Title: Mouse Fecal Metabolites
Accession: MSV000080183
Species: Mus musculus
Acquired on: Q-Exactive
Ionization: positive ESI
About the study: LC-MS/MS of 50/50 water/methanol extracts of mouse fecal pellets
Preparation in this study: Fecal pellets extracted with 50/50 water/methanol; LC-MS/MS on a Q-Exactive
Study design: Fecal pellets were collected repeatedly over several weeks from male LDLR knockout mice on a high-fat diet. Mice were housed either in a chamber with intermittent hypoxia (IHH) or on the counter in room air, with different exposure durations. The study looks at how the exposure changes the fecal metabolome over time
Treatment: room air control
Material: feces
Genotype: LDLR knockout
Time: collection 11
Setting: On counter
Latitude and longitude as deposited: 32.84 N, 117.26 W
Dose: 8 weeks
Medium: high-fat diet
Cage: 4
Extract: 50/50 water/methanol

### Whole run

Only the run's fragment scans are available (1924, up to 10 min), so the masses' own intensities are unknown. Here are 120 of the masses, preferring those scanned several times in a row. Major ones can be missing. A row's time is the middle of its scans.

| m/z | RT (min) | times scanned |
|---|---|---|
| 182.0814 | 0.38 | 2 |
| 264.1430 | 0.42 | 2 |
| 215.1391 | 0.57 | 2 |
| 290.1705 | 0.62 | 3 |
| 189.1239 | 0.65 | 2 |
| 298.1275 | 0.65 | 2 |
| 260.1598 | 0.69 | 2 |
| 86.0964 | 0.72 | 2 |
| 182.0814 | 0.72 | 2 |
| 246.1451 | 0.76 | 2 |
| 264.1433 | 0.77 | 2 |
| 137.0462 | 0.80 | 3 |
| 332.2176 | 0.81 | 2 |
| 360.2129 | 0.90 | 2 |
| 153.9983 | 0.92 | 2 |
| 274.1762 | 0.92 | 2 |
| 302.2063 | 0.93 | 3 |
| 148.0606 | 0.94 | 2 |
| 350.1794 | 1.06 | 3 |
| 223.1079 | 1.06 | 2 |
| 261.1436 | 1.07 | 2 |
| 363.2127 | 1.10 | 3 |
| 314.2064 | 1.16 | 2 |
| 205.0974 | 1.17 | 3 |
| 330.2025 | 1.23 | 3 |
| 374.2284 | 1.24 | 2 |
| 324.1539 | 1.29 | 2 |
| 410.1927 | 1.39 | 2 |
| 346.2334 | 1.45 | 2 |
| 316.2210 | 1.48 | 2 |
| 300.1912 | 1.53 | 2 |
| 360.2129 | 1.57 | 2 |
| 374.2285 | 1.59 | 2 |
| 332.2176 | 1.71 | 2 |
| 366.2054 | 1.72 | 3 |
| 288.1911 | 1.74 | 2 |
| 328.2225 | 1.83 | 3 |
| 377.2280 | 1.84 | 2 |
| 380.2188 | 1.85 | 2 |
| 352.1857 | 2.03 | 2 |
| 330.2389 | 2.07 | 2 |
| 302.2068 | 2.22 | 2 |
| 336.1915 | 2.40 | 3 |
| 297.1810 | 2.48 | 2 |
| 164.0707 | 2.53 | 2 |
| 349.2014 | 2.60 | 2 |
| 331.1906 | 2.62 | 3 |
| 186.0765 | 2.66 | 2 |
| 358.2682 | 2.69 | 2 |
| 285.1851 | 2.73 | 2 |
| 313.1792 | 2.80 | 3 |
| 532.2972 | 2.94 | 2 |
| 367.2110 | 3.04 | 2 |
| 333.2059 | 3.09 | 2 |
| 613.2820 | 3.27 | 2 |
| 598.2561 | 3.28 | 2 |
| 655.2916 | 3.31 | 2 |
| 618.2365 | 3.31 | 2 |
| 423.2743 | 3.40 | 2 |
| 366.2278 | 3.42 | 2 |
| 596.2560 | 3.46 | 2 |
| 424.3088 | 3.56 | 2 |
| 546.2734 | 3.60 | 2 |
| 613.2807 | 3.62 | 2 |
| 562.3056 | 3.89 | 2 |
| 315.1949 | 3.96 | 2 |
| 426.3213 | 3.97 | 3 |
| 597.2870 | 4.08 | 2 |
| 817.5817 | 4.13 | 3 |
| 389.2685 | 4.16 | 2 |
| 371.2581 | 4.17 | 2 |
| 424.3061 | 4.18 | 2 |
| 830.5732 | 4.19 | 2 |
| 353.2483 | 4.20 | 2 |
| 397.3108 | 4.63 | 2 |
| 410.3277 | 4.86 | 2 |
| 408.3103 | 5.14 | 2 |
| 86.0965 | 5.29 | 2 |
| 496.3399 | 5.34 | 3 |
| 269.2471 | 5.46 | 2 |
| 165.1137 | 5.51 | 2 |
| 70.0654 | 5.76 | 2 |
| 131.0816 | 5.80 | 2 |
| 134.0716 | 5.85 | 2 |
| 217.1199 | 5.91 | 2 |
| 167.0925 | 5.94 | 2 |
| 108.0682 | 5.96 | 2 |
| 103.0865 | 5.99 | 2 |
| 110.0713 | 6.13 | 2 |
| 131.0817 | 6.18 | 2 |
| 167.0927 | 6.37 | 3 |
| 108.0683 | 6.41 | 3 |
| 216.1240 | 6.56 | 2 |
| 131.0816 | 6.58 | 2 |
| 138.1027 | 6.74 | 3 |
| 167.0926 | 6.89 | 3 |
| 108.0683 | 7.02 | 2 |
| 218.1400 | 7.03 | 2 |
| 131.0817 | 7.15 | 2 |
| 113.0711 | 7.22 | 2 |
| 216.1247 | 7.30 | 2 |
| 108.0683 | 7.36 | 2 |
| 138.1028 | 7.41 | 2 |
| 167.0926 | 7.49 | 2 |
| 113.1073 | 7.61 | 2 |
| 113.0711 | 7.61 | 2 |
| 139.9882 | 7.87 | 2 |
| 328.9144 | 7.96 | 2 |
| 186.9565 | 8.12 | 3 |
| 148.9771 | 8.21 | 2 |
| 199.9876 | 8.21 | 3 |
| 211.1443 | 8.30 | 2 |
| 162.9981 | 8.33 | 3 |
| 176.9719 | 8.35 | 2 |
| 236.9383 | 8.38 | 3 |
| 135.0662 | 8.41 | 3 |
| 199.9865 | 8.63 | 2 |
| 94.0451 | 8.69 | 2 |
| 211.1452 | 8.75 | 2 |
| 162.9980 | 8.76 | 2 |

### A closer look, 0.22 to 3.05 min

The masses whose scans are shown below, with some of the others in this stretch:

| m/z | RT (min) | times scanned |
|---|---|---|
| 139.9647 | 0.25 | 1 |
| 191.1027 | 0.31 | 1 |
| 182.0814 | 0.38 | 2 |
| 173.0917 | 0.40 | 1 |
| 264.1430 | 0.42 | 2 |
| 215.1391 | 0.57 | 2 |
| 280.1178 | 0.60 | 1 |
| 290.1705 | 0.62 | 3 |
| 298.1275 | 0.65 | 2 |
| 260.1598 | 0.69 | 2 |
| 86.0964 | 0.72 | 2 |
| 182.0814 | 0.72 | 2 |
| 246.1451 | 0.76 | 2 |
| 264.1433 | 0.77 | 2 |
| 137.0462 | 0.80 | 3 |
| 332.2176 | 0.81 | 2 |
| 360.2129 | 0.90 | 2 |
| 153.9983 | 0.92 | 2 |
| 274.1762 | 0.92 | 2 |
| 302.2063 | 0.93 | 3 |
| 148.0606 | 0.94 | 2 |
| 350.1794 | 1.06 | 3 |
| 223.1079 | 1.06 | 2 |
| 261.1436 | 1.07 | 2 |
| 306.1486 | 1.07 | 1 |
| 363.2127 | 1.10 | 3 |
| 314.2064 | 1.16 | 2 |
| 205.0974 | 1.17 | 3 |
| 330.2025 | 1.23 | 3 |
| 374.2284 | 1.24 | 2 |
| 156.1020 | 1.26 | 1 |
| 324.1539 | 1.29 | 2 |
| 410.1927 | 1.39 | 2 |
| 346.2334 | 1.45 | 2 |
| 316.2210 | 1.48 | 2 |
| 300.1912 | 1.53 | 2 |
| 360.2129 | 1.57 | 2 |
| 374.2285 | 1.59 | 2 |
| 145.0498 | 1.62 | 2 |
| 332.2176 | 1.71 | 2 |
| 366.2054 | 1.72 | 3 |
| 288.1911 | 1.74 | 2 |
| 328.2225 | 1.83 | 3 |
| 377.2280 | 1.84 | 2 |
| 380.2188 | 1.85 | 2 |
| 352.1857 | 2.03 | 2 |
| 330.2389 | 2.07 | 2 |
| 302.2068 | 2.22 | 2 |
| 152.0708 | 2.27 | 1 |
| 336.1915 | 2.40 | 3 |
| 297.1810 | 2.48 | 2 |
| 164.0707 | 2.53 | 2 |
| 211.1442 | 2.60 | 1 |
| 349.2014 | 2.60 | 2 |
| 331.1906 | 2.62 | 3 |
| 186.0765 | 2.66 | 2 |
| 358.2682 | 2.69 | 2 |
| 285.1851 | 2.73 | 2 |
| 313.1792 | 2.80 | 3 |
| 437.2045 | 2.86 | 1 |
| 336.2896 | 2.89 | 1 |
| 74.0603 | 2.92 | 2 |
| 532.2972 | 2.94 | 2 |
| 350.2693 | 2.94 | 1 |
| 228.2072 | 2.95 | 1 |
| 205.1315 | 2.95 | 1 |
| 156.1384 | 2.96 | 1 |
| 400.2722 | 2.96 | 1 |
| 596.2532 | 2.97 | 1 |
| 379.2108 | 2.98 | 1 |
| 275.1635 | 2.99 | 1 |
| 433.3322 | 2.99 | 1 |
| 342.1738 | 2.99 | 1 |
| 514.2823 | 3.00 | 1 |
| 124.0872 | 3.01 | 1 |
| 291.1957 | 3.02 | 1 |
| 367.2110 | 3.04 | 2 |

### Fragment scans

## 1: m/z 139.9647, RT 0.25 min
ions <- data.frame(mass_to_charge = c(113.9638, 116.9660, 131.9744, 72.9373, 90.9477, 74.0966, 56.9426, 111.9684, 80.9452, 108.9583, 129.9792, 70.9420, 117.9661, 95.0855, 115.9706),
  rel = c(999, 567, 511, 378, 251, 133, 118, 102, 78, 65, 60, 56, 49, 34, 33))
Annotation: Likely inorganic or metal-containing ion.

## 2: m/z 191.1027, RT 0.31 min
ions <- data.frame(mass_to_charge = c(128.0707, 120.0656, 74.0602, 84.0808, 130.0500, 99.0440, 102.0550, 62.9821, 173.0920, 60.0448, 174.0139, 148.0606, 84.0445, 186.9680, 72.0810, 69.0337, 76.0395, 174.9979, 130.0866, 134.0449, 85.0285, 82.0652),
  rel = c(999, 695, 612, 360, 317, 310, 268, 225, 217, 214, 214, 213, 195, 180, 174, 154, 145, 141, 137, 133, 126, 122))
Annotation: C7H15N2O4+; most likely C7H14N2O4 as [M+H]+. No structure assigned.
Fragment ions:
  60.0448: C2H6NO+
  69.0337: C4H5O+
  72.0810: C4H10N+
  74.0602: C3H8NO+
  76.0395: C2H6NO2+
  82.0652: C5H8N+
  84.0445: C4H6NO+
  84.0808: C5H10N+
  85.0285: C4H5O2+
  99.0440: C5H7O2+ loss of C2H8N2O2
  102.0550: C4H8NO2+ loss of C3H7NO2
  120.0656: C4H10NO3+ loss of C3H5NO
  128.0707: C6H10NO2+ loss of CH5NO2
  130.0500: C5H8NO3+ loss of C2H7NO
  130.0866: C6H12NO2+ loss of CH3NO2
  134.0449: C4H8NO4+ loss of C3H7N
  148.0606: C5H10NO4+ loss of C2H5N
  173.0920: C7H13N2O3+ loss of H2O

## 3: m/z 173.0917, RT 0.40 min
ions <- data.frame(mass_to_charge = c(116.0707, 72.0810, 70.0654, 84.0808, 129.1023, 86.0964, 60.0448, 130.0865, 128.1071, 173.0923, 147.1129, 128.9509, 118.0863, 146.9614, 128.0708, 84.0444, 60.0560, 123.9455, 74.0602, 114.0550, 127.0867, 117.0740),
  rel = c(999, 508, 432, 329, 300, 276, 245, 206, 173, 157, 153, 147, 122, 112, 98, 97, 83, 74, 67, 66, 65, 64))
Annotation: Likely Glycyl-L-proline, NCC(=O)N1CCCC1C(=O)O or a close isomer (C7H12N2O3, [M+H]+). Class: Carboxylic acids and derivatives.
Fragment ions:
  60.0448: C2H6NO+
  70.0654: C4H8N+
  72.0810: C4H10N+
  74.0602: C3H8NO+ loss of C4H5NO2
  84.0444: C4H6NO+ loss of C3H7NO2
  84.0808: C5H10N+ loss of C2H3NO3
  86.0964: C5H12N+ loss of C2HNO3
  114.0550: C5H8NO2+ loss of C2H5NO
  116.0707: C5H10NO2+ loss of C2H3NO
  118.0863: C5H12NO2+ loss of C2HNO
  127.0867: C6H11N2O+ loss of CH2O2
  128.0708: C6H10NO2+ loss of CH3NO
  129.1023: C6H13N2O+ loss of CO2
  130.0865: C6H12NO2+ loss of HNCO
  173.0923: C7H13N2O3+ precursor

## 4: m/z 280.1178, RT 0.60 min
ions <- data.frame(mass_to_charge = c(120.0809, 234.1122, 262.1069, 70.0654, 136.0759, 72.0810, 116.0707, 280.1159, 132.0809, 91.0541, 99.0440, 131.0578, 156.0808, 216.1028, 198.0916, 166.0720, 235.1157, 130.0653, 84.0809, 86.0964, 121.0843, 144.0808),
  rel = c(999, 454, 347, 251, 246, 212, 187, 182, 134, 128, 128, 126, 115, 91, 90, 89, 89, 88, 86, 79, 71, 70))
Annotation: Likely metal adduct ion.

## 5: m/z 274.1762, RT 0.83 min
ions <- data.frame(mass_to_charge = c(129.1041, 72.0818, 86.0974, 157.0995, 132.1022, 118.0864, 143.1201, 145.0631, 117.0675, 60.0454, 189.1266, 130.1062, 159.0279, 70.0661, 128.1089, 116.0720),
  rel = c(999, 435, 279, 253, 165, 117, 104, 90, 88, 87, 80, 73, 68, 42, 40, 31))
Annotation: C12H24N3O4+; most likely C12H23N3O4 as [M+H]+. No structure assigned. Much of the strong signal is not assigned to this ion.

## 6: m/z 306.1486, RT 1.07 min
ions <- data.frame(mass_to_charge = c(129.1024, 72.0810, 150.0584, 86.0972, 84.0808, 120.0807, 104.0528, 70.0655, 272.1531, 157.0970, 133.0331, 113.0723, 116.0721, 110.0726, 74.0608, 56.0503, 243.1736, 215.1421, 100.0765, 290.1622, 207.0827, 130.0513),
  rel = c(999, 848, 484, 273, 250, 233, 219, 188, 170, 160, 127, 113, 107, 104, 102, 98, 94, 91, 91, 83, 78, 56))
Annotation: C12H24N3O4S+; most likely C12H23N3O4S as [M+H]+. No structure assigned. Class: Carboxylic acids and derivatives.
Fragment ions:
  56.0503: C3H6N+
  70.0655: C4H8N+
  72.0810: C4H10N+
  74.0608: C3H8NO+
  84.0808: C5H10N+
  86.0972: C5H12N+
  100.0765: C5H10NO+
  104.0528: C4H10NS+
  120.0807: C8H10N+
  129.1024: C6H13N2O+
  150.0584: C5H12NO2S+
  157.0970: C7H13N2O2+
Structure candidates for C12H23N3O4S [M+H]+, most likely first:
  23% Val-Gly-Met, CSCCC(NC(=O)CNC(=O)C(N)C(C)C)C(=O)O
  10% Gly-Val-Met, CSCCC(NC(=O)C(NC(=O)CN)C(C)C)C(=O)O
  67% something else

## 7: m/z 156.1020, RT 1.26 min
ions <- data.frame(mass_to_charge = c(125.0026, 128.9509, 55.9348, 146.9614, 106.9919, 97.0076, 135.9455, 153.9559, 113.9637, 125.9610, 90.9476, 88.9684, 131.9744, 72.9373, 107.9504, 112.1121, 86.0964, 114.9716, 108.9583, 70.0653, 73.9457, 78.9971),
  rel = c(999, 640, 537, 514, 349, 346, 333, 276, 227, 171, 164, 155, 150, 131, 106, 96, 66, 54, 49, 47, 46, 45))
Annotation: Ion formula probably C8H14NO2+. Much of the strong signal is not assigned to this ion.

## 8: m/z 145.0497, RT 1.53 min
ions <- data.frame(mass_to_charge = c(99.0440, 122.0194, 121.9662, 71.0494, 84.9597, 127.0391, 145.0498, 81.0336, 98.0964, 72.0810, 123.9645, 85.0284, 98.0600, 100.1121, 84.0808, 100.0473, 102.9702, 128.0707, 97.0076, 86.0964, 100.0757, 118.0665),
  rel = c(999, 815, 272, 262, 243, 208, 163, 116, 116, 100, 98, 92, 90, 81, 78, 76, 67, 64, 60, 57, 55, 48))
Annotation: Ion formula C6H9O4+; adduct and structure open.
Fragment ions:
  71.0494: C4H7O+ loss of C2H2O3
  81.0336: C5H5O+ loss of CH2O2 + H2O
  85.0284: C4H5O2+ loss of C2H4O2
  99.0440: C5H7O2+ loss of CH2O2
  127.0391: C6H7O3+ loss of H2O
  145.0498: C6H9O4+ precursor

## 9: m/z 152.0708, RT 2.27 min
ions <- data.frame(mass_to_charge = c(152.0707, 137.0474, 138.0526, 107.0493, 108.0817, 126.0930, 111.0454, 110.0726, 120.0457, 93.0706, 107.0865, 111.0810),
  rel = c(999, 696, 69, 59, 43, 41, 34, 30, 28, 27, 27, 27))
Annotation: Ion formula C8H10NO2+; adduct and structure open.
Fragment ions:
  107.0493: C7H7O+ loss of CH3NO
  108.0817: C7H10N+ loss of CO2
  137.0474: C7H7NO2+•
  152.0707: C8H10NO2+ precursor

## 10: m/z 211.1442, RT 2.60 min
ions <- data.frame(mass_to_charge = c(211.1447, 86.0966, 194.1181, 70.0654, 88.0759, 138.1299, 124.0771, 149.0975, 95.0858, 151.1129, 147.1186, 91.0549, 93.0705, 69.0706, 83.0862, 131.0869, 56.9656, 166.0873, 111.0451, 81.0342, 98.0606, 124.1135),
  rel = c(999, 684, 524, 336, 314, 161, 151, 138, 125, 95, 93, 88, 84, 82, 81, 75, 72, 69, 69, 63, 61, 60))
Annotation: C11H19N2O2+; most likely C11H18N2O2 as [M+H]+. No structure assigned.
Fragment ions:
  69.0706: C5H9+
  70.0654: C4H8N+
  81.0342: C5H5O+
  83.0862: C6H11+
  86.0966: C5H12N+
  88.0759: C4H10NO+
  91.0549: C7H7+
  93.0705: C7H9+
  95.0858: C7H11+
  98.0606: C5H8NO+
  111.0451: C6H7O2+
  151.1129: C10H15O+ loss of CH4N2O
  166.0873: C9H12NO2+ loss of C2H7N
  194.1181: C11H16NO2+ loss of NH3
  211.1447: C11H19N2O2+ precursor

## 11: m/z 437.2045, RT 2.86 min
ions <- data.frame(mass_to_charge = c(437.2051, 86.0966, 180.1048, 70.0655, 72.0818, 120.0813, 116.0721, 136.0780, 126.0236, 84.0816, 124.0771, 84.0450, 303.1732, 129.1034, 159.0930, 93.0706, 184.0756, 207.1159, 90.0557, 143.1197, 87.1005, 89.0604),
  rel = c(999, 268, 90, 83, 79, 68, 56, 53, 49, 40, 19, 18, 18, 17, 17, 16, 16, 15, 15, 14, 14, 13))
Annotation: C23H30N2NaO5+; most likely C23H30N2O5 as [M+Na]+. No structure assigned. Class: Phenols. This ion alone may not settle the call.
Fragment ions:
  70.0655: C4H8N+
  72.0818: C4H10N+
  84.0450: C4H6NO+
  84.0816: C5H10N+
  86.0966: C5H12N+
  90.0557: C3H8NO2+
  93.0706: C7H9+
  120.0813: C8H10N+
  129.1034: C6H13N2O+
  184.0756: C12H10NO+
  437.2051: C23H30N2NaO5+ precursor

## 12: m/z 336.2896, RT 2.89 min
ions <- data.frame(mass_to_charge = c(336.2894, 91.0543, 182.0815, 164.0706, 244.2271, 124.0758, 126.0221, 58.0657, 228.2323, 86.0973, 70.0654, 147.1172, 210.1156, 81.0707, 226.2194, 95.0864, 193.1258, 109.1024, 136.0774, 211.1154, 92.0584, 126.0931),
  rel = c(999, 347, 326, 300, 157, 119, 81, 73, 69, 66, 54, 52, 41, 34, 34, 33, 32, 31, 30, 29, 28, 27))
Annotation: Ion formula C21H38NO2+; adduct and structure open.
Fragment ions:
  58.0657: C3H8N+
  70.0654: C4H8N+
  81.0707: C6H9+
  86.0973: C5H12N+
  91.0543: C7H7+
  95.0864: C7H11+
  124.0758: C7H10NO+
  147.1172: C11H15+
  228.2323: C14H30NO+
  244.2271: C14H30NO2+ loss of C7H8
  336.2894: C21H38NO2+ precursor

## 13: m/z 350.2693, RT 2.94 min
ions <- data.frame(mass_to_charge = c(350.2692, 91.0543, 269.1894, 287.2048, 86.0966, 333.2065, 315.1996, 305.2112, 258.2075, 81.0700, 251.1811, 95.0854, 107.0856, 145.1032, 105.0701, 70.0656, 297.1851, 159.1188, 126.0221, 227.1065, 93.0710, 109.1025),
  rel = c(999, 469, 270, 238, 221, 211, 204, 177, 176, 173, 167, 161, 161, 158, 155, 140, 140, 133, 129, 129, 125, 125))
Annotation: Ion formula probably C21H36NO3+.

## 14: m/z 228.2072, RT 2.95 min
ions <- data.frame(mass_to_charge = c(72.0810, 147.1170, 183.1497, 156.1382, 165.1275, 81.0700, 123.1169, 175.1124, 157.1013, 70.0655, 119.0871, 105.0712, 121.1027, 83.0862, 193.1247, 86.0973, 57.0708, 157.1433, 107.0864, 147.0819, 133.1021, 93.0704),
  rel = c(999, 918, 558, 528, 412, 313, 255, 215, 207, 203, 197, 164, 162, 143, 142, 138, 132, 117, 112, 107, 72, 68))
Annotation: Ion formula probably C12H26N3O+. This spectrum alone may not be enough to confirm it.
Fragment ions:
  57.0708: C4H9+
  70.0655: C4H8N+
  72.0810: C4H10N+
  81.0700: C6H9+
  83.0862: C6H11+
  86.0973: C5H12N+
  93.0704: C7H9+
  107.0864: C8H11+
  123.1169: C9H15+
  156.1382: C9H18NO+ loss of C3H8N2
  183.1497: C10H19N2O+ loss of C2H7N

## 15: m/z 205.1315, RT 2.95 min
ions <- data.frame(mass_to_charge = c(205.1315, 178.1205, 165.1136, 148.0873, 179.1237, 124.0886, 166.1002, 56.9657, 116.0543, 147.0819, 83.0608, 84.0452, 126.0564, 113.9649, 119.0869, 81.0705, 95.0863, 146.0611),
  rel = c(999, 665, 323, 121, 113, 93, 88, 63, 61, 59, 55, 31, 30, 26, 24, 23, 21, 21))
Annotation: Ion formula probably C10H18N2NaO+. This scan alone may not settle the call.
Fragment ions:
  83.0608: C4H7N2+
  84.0452: C4H6NO+
  178.1205: C9H17NNaO+ loss of HCN
  205.1315: C10H18N2NaO+ precursor

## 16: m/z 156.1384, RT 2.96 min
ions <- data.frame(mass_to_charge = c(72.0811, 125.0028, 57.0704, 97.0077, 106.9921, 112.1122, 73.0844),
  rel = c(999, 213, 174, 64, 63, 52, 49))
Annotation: C9H18NO+; most likely C9H17NO as [M+H]+. No structure assigned.
Fragment ions:
  57.0704: C4H9+ loss of C5H9NO
  72.0811: C4H10N+ loss of C5H8O
  112.1122: C7H14N+ loss of C2H4O

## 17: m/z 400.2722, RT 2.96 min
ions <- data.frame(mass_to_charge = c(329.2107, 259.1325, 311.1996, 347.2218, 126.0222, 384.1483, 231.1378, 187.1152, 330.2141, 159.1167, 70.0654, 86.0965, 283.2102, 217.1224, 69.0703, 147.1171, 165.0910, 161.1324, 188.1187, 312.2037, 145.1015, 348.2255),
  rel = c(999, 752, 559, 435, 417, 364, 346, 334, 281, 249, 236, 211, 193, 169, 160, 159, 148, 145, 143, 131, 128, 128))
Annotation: Ion formula probably C21H38NO6+. This scan alone may not settle the call.
Fragment ions:
  69.0703: C5H9+
  145.1015: C11H13+
  147.1171: C11H15+
  159.1167: C12H15+
  161.1324: C12H17+
  165.0910: C10H13O2+
  217.1224: C14H17O2+
  311.1996: C21H27O2+
  329.2107: C21H29O3+
  347.2218: C21H31O4+ loss of 2 H2O + NH3

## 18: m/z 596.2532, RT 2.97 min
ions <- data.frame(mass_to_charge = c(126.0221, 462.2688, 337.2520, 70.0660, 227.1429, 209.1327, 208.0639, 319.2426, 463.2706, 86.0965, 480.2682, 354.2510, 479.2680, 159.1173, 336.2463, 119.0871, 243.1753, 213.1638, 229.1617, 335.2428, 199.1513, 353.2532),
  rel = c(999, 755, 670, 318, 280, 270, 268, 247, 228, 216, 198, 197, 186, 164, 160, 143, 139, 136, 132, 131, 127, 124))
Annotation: [M+H]+ of C26H45NO10S2; a weak lead is 3-Sulfocholyltaurine, CC(CCC(=O)NCCS(=O)(=O)O)C1CCC2C3C(O)CC4CC(OS(=O)(=O)O)CCC4(C)C3CC(O)C12C or something close to it.
Fragment ions:
  70.0660: C4H8N+
  86.0965: C5H12N+
  126.0221: C2H8NO3S+
  159.1173: C12H15+
  199.1513: C12H23S+
  208.0639: C7H14NO4S+
  209.1327: C16H17+
  213.1638: C16H21+
  227.1429: C16H19O+
  229.1617: C13H25OS+
  243.1753: C17H23O+
  319.2426: C24H31+
  337.2520: C24H33O+
  354.2510: C16H36NO7+
  479.2680: C23H43O8S+
Structure candidates for C26H45NO10S2 [M+H]+, most likely first:
  12% 3-Sulfocholyltaurine, CC(CCC(=O)NCCS(=O)(=O)O)C1CCC2C3C(O)CC4CC(OS(=O)(=O)O)CCC4(C)C3CC(O)C12C
  8% CC(CCC(=O)NCCS(=O)(=O)O)C1CCC2C3C(OS(=O)(=O)O)CC4CC(O)CCC4(C)C3CC(O)C12C
  3% CC(CCC(=O)NCCS(=O)(=O)O)C1CCC2C3C(OS(=O)(=O)O)C(O)C4CC(O)CCC4(C)C3CCC12C
  77% something else

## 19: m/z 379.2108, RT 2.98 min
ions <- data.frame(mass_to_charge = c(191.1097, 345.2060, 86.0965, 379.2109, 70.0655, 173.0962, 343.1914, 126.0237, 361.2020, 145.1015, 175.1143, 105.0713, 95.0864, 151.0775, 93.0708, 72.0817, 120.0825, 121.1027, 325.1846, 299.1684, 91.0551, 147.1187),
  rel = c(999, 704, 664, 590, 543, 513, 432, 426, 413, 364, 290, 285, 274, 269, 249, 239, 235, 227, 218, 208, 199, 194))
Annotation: Precursor loses H2O to 361.2020, 2 H2O to 343.1914. Low-mass fragments fit 145.1015 C11H13+, 95.0864 C7H11+, 93.0708 C7H9+, 91.0551 C7H7+, 86.0965 C5H12N+, 72.0817 C4H10N+, 70.0655 C4H8N+. Possible markers: 91.0551 (benzyl or tropylium), 86.0965 (leucine or isoleucine immonium), 70.0655 (proline immonium). Formula: undetermined. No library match.

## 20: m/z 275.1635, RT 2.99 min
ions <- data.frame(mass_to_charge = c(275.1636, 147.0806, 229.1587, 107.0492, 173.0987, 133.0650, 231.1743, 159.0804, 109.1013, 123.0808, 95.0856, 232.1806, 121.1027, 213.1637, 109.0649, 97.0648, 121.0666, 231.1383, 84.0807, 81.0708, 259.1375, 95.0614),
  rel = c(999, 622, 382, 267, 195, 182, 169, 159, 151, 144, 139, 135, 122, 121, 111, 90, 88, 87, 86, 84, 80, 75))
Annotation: Precursor loses CO2 to 231.1743, CH2O2 to 229.1587. Low-mass fragments fit 109.1013 C8H13+, 95.0856 C7H11+, 95.0614 C5H7N2+, 84.0807 C5H10N+, 81.0708 C6H9+. Formula: undetermined. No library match.

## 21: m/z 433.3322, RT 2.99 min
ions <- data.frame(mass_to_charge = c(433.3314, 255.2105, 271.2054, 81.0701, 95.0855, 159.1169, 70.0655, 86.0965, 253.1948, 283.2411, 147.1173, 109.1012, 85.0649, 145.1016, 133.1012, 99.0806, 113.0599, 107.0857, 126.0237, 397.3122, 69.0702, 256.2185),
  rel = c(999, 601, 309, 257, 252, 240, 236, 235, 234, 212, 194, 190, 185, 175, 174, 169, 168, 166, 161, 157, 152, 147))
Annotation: Precursor loses 2 H2O to 397.3122. Low-mass fragments fit 159.1169 C12H15+, 147.1173 C11H15+, 145.1016 C11H13+, 133.1012 C10H13+, 109.1012 C8H13+, 107.0857 C8H11+, 95.0855 C7H11+, 86.0965 C5H12N+, 81.0701 C6H9+, 70.0655 C4H8N+, 69.0702 C5H9+. Possible markers: 86.0965 (leucine or isoleucine immonium), 70.0655 (proline immonium). Formula: undetermined. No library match.

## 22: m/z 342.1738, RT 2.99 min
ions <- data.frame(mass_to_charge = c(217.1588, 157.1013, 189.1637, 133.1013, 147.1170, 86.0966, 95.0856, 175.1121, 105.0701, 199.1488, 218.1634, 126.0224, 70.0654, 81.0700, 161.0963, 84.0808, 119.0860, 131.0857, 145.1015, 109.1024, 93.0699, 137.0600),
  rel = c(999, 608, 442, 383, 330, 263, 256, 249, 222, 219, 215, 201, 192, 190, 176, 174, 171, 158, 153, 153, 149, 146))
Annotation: Ion formula C17H28NO4S+; adduct and structure open.
Fragment ions:
  70.0654: C4H8N+
  81.0700: C6H9+
  84.0808: C5H10N+
  86.0966: C5H12N+
  93.0699: C7H9+
  95.0856: C7H11+
  105.0701: C8H9+
  109.1024: C8H13+
  119.0860: C9H11+
  126.0224: C2H8NO3S+
  131.0857: C10H11+
  133.1013: C10H13+
  137.0600: C8H9O2+
  145.1015: C11H13+
  147.1170: C11H15+
  157.1013: C12H13+
  161.0963: C11H13O+
  175.1121: C12H15O+
  189.1637: C14H21+
  199.1488: C15H19+
  217.1588: C15H21O+

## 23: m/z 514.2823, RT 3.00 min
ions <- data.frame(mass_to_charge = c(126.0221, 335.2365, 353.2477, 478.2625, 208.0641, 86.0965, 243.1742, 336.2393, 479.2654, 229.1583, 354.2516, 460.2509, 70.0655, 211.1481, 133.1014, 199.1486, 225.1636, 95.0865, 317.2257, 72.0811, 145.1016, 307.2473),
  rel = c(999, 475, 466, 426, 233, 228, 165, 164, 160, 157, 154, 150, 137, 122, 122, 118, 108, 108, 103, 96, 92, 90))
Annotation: [M+H]+ of C26H43NO7S; best candidate, uncertain: 7-oxo-taurodeoxycholate, CC(CCC(=O)NCCS(=O)(=O)O)C1CCC2C3C(=O)CC4CC(O)CCC4(C)C3CC(O)C12C. Class: Steroids and steroid derivatives.
Fragment ions:
  70.0655: C4H8N+
  72.0811: C4H10N+
  86.0965: C5H12N+
  95.0865: C7H11+
  126.0221: C2H8NO3S+
  133.1014: C10H13+
  145.1016: C11H13+
  199.1486: C15H19+
  208.0641: C7H14NO4S+
  211.1481: C16H19+
  225.1636: C17H21+
  229.1583: C16H21O+
  243.1742: C17H23O+
  317.2257: C24H29+
  335.2365: C24H31O+
  353.2477: C24H33O2+
  460.2509: C26H38NO4S+ loss of 3 H2O
  478.2625: C26H40NO5S+ loss of 2 H2O
Structure candidates for C26H43NO7S [M+H]+, most likely first:
  64% 7-oxo-taurodeoxycholate, CC(CCC(=O)NCCS(=O)(=O)O)C1CCC2C3C(=O)CC4CC(O)CCC4(C)C3CC(O)C12C
  36% something else

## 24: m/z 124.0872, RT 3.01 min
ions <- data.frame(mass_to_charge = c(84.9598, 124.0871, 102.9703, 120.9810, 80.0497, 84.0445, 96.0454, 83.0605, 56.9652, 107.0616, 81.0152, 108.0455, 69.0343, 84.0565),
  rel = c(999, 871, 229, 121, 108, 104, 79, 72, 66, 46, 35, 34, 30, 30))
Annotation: Ion formula probably C6H10N3+. This spectrum alone may not be enough to confirm it.

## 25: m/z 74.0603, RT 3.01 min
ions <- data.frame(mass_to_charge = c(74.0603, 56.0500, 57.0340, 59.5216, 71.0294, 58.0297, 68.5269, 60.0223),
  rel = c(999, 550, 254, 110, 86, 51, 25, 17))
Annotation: C3H8NO+; most likely C3H7NO as [M+H]+. No structure assigned.
Fragment ions:
  56.0500: C3H6N+ loss of H2O
  57.0340: C3H5O+ loss of NH3
  58.0297: C2H4NO+ loss of CH4
  74.0603: C3H8NO+ precursor
Structure candidates for C3H7NO [M+H]+, most likely first:
  27% Aminoacetone, CC(=O)CN
  4% Propanamide, CCC(N)=O
  3% 3-Aminopropanal, NCCC=O
  66% something else

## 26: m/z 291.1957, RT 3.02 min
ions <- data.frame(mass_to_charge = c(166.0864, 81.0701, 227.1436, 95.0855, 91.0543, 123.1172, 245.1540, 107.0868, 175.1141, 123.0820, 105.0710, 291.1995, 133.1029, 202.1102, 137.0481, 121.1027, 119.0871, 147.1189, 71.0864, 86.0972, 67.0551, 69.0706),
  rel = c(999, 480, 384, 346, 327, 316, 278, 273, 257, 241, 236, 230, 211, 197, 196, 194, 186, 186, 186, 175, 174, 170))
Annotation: Precursor loses C2H6O to 245.1540. Low-mass fragments fit 123.1172 C9H15+, 105.0710 C8H9+, 95.0855 C7H11+, 91.0543 C7H7+, 86.0972 C5H12N+, 81.0701 C6H9+, 71.0864 C5H11+, 69.0706 C5H9+, 67.0551 C5H7+. Possible markers: 91.0543 (benzyl or tropylium), 86.0972 (leucine or isoleucine immonium). Formula: undetermined. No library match.

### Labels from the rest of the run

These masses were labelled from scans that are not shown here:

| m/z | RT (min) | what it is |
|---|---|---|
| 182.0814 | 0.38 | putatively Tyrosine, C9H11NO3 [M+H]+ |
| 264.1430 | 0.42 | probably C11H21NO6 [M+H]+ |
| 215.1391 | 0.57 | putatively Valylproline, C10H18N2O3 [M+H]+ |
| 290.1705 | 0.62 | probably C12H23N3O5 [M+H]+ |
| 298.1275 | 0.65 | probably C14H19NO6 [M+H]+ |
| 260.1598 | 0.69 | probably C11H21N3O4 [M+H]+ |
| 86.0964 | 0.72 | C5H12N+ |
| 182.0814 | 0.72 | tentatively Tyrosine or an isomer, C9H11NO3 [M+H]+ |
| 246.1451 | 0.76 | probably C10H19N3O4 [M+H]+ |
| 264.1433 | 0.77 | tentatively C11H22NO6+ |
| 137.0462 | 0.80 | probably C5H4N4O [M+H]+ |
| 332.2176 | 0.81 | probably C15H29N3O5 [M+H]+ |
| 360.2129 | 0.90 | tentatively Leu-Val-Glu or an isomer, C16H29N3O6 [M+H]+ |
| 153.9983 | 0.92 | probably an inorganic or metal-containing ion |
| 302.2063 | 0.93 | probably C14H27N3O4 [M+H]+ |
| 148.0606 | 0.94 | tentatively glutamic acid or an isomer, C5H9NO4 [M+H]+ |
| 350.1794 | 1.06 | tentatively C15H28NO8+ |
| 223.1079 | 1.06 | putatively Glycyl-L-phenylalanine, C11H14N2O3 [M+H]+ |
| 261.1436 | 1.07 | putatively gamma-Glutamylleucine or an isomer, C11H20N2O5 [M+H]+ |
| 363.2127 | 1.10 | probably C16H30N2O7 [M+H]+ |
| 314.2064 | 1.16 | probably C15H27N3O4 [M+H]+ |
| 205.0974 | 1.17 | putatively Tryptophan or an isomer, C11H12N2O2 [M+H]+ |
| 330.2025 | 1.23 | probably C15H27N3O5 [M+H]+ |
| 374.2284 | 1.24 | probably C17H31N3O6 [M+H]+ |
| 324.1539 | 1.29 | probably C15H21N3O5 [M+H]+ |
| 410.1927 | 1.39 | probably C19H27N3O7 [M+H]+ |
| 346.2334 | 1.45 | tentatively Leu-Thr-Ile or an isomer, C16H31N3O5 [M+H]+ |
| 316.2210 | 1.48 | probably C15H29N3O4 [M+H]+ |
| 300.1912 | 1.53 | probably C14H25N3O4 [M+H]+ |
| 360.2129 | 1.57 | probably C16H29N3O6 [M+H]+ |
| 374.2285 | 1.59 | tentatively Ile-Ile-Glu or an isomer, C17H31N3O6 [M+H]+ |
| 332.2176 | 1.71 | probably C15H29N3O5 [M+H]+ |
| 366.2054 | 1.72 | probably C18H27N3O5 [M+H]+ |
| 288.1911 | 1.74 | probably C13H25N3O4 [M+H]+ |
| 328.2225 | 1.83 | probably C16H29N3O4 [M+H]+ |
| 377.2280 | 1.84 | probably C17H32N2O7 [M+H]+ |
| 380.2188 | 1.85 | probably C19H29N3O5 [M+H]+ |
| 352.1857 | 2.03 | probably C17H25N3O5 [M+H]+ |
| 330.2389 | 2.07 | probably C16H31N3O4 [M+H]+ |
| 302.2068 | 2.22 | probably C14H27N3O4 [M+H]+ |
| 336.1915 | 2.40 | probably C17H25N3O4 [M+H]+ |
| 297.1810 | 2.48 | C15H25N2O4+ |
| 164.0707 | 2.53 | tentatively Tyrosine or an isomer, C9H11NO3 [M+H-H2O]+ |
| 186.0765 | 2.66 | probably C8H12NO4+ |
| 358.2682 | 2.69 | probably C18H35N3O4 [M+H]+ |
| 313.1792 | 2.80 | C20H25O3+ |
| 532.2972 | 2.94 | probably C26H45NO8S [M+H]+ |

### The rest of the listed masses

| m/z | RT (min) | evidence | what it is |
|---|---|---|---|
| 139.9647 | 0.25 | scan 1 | probably an inorganic or metal-containing ion |
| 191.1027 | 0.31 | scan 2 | probably C7H14N2O4 [M+H]+ |
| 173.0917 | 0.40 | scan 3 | likely Glycyl-L-proline or an isomer, C7H12N2O3 [M+H]+ |
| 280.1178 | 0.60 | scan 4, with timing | probably [M+H-H2O]+ of the molecule that gives 298.1275 (C14H19NO6) |
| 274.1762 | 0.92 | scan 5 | probably C12H23N3O4 [M+H]+ (the spectrum may be mixed) |
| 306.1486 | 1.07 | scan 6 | probably C12H23N3O4S [M+H]+ |
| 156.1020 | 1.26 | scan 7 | tentatively C8H14NO2+ (the spectrum may be mixed) |
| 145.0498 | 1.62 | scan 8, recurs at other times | C6H9O4+ (perhaps background, or a peak's tail) |
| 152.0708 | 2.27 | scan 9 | C8H10NO2+ |
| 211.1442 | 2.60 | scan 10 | probably C11H18N2O2 [M+H]+ |
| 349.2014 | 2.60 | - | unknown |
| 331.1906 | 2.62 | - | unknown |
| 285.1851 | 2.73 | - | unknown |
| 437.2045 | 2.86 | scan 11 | probably C23H30N2O5 [M+Na]+ |
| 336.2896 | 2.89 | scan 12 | C21H38NO2+ |
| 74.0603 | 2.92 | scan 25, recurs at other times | probably C3H7NO [M+H]+ (perhaps background, or a peak's tail) |
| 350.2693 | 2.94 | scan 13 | tentatively C21H36NO3+ |
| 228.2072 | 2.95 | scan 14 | tentatively C12H26N3O+ |
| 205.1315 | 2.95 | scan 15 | tentatively C10H18N2NaO+ |
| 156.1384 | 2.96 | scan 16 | probably C9H17NO [M+H]+ |
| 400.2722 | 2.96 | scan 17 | tentatively C21H38NO6+ |
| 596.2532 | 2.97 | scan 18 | tentatively 3-Sulfocholyltaurine or an isomer, C26H45NO10S2 [M+H]+ |
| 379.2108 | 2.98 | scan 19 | unknown |
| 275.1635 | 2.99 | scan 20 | unknown |
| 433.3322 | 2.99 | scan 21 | unknown |
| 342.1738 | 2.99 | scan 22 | C17H28NO4S+ |
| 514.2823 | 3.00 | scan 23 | tentatively 7-oxo-taurodeoxycholate, C26H43NO7S [M+H]+ |
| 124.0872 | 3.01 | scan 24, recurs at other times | tentatively C6H10N3+ (perhaps background, or a peak's tail) |
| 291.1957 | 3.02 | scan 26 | unknown |
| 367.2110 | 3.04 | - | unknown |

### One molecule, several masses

- At 0.65 min, 2 masses probably come from one molecule, C14H19NO6: 298.1275 [M+H]+ and 280.1178 [M+H-H2O]+.